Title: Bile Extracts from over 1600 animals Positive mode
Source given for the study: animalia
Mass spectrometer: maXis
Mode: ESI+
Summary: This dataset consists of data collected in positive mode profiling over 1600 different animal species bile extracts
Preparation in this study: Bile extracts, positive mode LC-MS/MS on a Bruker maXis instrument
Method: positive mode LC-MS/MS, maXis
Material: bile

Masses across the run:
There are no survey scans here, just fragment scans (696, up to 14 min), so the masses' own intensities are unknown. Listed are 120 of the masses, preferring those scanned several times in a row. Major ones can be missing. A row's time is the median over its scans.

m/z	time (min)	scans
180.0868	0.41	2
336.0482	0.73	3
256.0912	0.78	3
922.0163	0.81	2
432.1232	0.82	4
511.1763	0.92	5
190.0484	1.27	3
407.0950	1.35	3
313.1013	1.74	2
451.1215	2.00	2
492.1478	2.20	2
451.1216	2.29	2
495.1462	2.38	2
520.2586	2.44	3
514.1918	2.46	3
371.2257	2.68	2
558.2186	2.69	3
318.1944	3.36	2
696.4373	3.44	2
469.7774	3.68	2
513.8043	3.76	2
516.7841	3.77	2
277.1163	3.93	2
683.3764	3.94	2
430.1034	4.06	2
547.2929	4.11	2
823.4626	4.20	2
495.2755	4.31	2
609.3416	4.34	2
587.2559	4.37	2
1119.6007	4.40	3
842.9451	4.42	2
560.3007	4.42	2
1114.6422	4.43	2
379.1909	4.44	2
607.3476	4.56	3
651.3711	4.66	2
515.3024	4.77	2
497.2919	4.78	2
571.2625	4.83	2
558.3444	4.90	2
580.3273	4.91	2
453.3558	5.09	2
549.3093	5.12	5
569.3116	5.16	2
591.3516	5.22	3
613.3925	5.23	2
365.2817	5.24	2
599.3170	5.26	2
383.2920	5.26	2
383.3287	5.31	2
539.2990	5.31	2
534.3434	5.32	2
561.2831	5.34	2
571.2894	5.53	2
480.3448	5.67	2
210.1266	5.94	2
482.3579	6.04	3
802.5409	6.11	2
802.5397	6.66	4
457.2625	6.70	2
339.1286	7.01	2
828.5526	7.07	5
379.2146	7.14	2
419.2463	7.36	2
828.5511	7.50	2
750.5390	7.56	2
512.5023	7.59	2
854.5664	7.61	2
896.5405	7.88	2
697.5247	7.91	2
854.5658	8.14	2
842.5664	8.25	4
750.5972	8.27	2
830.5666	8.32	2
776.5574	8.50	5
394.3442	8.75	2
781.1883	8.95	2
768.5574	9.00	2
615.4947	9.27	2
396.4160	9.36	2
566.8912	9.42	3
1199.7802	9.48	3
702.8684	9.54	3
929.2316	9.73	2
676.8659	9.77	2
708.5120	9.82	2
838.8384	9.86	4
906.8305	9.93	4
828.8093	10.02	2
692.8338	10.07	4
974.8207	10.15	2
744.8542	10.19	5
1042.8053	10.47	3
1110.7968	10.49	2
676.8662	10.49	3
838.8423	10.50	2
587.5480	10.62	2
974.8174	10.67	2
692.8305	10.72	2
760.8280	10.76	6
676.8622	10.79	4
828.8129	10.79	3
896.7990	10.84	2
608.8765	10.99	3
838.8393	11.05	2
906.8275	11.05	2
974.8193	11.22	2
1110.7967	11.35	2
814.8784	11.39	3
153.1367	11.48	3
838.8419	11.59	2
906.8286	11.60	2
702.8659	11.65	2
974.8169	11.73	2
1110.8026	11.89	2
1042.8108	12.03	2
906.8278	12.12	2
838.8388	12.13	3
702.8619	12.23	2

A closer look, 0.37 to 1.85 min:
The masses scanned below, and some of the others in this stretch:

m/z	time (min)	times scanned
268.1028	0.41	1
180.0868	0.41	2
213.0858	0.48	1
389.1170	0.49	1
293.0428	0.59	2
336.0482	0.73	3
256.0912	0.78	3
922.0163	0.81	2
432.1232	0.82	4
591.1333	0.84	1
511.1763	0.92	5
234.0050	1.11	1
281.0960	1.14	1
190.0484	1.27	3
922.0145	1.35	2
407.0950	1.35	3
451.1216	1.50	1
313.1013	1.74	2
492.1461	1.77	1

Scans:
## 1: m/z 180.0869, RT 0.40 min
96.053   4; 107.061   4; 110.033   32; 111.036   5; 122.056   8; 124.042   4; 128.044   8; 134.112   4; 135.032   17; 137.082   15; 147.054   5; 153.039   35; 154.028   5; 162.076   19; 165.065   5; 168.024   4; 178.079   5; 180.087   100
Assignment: Mass differences fit H2O to 162.076, HNCO to 137.082. Small ions: 110.033 C4H4N3O+. No confident formula. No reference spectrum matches.

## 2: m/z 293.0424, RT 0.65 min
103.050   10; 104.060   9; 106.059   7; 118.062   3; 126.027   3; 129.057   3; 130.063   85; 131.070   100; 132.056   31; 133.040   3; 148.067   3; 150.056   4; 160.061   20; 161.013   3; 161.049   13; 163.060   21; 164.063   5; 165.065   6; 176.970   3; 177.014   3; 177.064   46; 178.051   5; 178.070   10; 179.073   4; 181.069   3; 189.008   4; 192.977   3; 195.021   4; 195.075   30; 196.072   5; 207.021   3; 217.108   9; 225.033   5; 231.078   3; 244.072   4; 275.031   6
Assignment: Likely formula C9H12N2O7S ([M+H]+, ion C9H13N2O7S+). Class: Benzene and substituted derivatives.
Candidates for C9H12N2O7S [M+H]+, with the chance of each: NC(COS(=O)(=O)O)C(O)c1ccc([N+](=O)[O-])cc1 (in silico): 0.14; NC(CO)C(OS(=O)(=O)O)c1ccc([N+](=O)[O-])cc1 (in silico): 0.06; something else: 0.80
Fragment ions: 103.050 C3H7N2O2+; 131.070 C6H11O3+; 160.061 C6H10NO4+; 163.060 C6H11O5+; 178.051 C6H12NO3S+; 195.075 C9H11N2O3+; 275.031 C9H11N2O6S+

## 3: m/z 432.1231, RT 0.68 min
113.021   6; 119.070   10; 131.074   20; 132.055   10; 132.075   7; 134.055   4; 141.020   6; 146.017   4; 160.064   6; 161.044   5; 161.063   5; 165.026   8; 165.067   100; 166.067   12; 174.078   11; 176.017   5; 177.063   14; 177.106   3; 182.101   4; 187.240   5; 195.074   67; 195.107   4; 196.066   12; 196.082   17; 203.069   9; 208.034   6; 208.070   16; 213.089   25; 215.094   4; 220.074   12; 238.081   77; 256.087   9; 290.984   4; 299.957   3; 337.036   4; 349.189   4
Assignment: Small ions: 119.070 C5H11O3+. Tentative formulas, best first: C20H22N3O6S+ 0.13. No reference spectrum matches.

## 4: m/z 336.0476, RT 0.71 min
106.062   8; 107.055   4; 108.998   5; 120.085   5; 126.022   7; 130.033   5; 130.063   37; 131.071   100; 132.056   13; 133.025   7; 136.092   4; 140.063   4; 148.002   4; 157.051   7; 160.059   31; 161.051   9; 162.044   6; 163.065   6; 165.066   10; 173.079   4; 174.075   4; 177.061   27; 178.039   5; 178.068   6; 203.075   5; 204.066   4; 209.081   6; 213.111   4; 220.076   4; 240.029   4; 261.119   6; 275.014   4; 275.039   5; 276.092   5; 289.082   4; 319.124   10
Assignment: Tentative formulas, best first: C10H14N3O8S+ 0.18. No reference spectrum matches.

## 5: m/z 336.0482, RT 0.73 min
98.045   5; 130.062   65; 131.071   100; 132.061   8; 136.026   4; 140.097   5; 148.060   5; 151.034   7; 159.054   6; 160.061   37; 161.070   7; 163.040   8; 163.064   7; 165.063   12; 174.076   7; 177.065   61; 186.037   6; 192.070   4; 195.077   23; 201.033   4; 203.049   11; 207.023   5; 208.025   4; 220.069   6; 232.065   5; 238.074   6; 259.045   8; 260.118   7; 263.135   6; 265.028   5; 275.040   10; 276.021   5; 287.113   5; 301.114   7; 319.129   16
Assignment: Tentative formulas, best first: C10H14N3O8S+ 0.25. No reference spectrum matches.

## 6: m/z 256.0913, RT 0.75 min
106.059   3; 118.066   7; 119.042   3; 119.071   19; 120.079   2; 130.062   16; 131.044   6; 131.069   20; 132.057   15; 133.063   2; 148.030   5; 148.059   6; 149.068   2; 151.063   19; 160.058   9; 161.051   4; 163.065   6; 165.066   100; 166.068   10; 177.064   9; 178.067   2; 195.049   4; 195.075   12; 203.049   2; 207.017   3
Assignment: Tentative formulas, best first: C10H14N3O5+ 0.49. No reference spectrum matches.

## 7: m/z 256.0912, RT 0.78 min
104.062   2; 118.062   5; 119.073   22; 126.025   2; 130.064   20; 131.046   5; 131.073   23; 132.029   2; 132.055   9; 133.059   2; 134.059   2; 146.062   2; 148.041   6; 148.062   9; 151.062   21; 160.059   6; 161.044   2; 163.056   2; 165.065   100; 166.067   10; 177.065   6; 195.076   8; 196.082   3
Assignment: Tentative formulas, best first: C10H14N3O5+ 0.41. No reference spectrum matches.

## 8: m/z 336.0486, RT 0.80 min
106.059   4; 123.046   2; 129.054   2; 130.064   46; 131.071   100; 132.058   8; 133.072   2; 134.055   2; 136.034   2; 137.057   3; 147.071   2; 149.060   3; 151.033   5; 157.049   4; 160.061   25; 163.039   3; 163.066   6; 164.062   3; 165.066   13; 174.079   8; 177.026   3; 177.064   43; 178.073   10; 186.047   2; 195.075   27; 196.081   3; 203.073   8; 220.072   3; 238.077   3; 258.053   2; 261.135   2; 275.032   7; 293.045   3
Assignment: Tentative formulas, best first: C10H14N3O8S+ 0.35. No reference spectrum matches.

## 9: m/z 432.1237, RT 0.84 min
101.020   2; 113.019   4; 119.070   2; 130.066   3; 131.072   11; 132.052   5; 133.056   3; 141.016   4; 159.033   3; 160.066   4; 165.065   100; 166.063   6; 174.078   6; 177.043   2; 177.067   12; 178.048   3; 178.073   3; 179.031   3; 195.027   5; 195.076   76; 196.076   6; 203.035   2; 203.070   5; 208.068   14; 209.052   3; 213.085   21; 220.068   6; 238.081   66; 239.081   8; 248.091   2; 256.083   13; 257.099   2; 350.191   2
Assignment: Tentative formulas, best first: C16H22N3O11+ 0.19. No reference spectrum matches.

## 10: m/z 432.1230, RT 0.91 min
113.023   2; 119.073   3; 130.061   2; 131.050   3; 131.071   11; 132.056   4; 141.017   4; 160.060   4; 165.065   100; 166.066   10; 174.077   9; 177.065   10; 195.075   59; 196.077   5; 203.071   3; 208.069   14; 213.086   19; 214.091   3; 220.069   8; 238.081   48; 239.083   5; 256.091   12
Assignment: Mass differences fit C6H8O6 to 256.091. Tentative formulas, best first: C16H22N3O11+ 0.24; C20H22N3O6S+ 0.18. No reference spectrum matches.

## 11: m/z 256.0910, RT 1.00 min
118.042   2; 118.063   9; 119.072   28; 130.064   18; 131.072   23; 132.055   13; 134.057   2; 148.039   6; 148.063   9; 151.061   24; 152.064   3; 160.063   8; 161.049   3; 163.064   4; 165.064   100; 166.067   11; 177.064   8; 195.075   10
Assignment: Tentative formulas, best first: C10H14N3O5+ 0.13. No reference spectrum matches.

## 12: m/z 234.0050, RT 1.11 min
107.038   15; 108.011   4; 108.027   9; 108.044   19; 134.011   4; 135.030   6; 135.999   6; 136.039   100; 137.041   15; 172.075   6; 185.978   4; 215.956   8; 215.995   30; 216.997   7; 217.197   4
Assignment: Mass differences fit H2O to 215.995. Tentative formulas, best first: C7H8NO6S+ 0.67. If right, neutral C7H7NO6S, [M+H]+. Assuming C7H8NO6S+: assigned product ions: 215.995 C7H6NO5S+, 136.039 C7H6NO2+, 108.044 C6H6NO+. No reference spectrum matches.

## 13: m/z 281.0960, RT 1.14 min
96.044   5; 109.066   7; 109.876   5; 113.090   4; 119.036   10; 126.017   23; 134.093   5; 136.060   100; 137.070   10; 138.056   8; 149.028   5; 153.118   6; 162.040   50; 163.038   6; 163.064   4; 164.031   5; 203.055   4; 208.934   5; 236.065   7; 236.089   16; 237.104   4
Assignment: [M+H]+ of C10H12N6O4; best candidate, uncertain: 3-hydroxy-2-(7H-purin-6-ylcarbamoylamino)butanoic acid, CC(O)C(NC(=O)Nc1ncnc2nc[nH]c12)C(=O)O.
Candidates for C10H12N6O4 [M+H]+, with the chance of each: 3-hydroxy-2-(7H-purin-6-ylcarbamoylamino)butanoic acid, CC(O)C(NC(=O)Nc1ncnc2nc[nH]c12)C(=O)O: 0.58; something else: 0.42
Fragment ions: 96.044 C5H6NO+; 126.017 C5H4NO3+; 136.060 C4H10NO4+; 137.070 C7H9N2O+; 162.040 C6H4N5O+; 203.055 C9H7N4O2+

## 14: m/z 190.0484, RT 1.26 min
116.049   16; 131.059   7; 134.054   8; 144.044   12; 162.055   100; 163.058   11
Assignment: Likely Kynurenic acid, O=C(O)c1cc(=O)c2ccccc2[nH]1 (C10H7NO3, [M+H]+). Class: Quinolines and derivatives.
Candidates for C10H7NO3 [M+H]+, with the chance of each: Kynurenic acid, O=C(O)c1cc(=O)c2ccccc2[nH]1: 0.80; 8-hydroxy-2-quinolinecarboxylic acid, O=C(O)c1ccc2cccc(O)c2n1: 0.05; something else: 0.15
Fragment ions: 116.049 C8H6N+; 144.044 C9H6NO+; 162.055 C9H8NO2+

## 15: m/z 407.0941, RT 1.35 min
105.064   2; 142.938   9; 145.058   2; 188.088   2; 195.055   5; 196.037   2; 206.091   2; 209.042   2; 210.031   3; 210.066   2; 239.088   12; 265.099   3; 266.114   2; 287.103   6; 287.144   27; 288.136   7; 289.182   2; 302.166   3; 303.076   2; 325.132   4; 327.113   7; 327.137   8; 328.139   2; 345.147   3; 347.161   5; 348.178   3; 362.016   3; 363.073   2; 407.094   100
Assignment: Mass differences fit SO3 to 327.137. Small ions: 105.064 C3H9N2O2+. No confident formula. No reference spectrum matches.

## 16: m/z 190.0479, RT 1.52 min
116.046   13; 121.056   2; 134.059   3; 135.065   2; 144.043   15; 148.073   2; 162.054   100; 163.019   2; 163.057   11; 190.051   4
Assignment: Likely Kynurenic acid, O=C(O)c1cc(=O)c2ccccc2[nH]1 (C10H7NO3, [M+H]+). Class: Quinolines and derivatives.
Candidates for C10H7NO3 [M+H]+, with the chance of each: Kynurenic acid, O=C(O)c1cc(=O)c2ccccc2[nH]1: 0.80; 8-hydroxy-2-quinolinecarboxylic acid, O=C(O)c1ccc2cccc(O)c2n1: 0.05; something else: 0.15
Fragment ions: 144.043 C9H6NO+; 162.054 C9H8NO2+; 190.051 C10H8NO3+ (precursor)

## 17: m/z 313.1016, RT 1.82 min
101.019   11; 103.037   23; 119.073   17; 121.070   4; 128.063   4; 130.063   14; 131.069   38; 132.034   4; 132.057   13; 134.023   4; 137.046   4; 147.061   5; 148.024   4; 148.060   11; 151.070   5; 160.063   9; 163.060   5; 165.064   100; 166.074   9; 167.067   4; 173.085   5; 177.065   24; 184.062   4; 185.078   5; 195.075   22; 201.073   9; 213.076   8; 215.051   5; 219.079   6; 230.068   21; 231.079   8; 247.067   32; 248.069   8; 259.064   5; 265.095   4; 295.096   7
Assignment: Best ion formula, uncertain: C13H17N2O7+. Class: Benzene and substituted derivatives.
Candidates for C13H16N2O7 [M+H]+, with the chance of each: O=C(O)CCC(=O)NC(CO)C(O)c1ccc([N+](=O)[O-])cc1: 0.40; something else: 0.60
Fragment ions: 130.063 C9H8N+; 131.069 C6H11O3+; 148.024 C4H6NO5+; 148.060 C5H10NO4+; 151.070 C4H11N2O4+; 163.060 C6H11O5+; 165.064 C8H9N2O2+; 177.065 C9H9N2O2+; 195.075 C9H11N2O3+; 213.076 C10H13O5+

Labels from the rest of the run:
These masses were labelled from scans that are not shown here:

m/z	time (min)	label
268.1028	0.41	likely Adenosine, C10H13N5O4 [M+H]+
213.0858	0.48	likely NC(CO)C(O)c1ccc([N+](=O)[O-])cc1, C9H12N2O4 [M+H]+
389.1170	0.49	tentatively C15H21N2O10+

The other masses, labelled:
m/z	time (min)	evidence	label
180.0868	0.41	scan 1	no label
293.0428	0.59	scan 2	probably C9H12N2O7S [M+H]+
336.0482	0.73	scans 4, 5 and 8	no label
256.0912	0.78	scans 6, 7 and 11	no label
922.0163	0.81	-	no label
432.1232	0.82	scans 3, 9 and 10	no label
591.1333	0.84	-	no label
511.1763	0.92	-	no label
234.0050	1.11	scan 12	no label
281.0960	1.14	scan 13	tentatively 3-hydroxy-2-(7H-purin-6-ylcarbamoylamino)butanoic acid, C10H12N6O4 [M+H]+
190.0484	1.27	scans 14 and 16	likely Kynurenic acid, C10H7NO3 [M+H]+
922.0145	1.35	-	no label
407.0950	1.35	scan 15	no label
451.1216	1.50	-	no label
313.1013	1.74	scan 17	tentatively C13H17N2O7+
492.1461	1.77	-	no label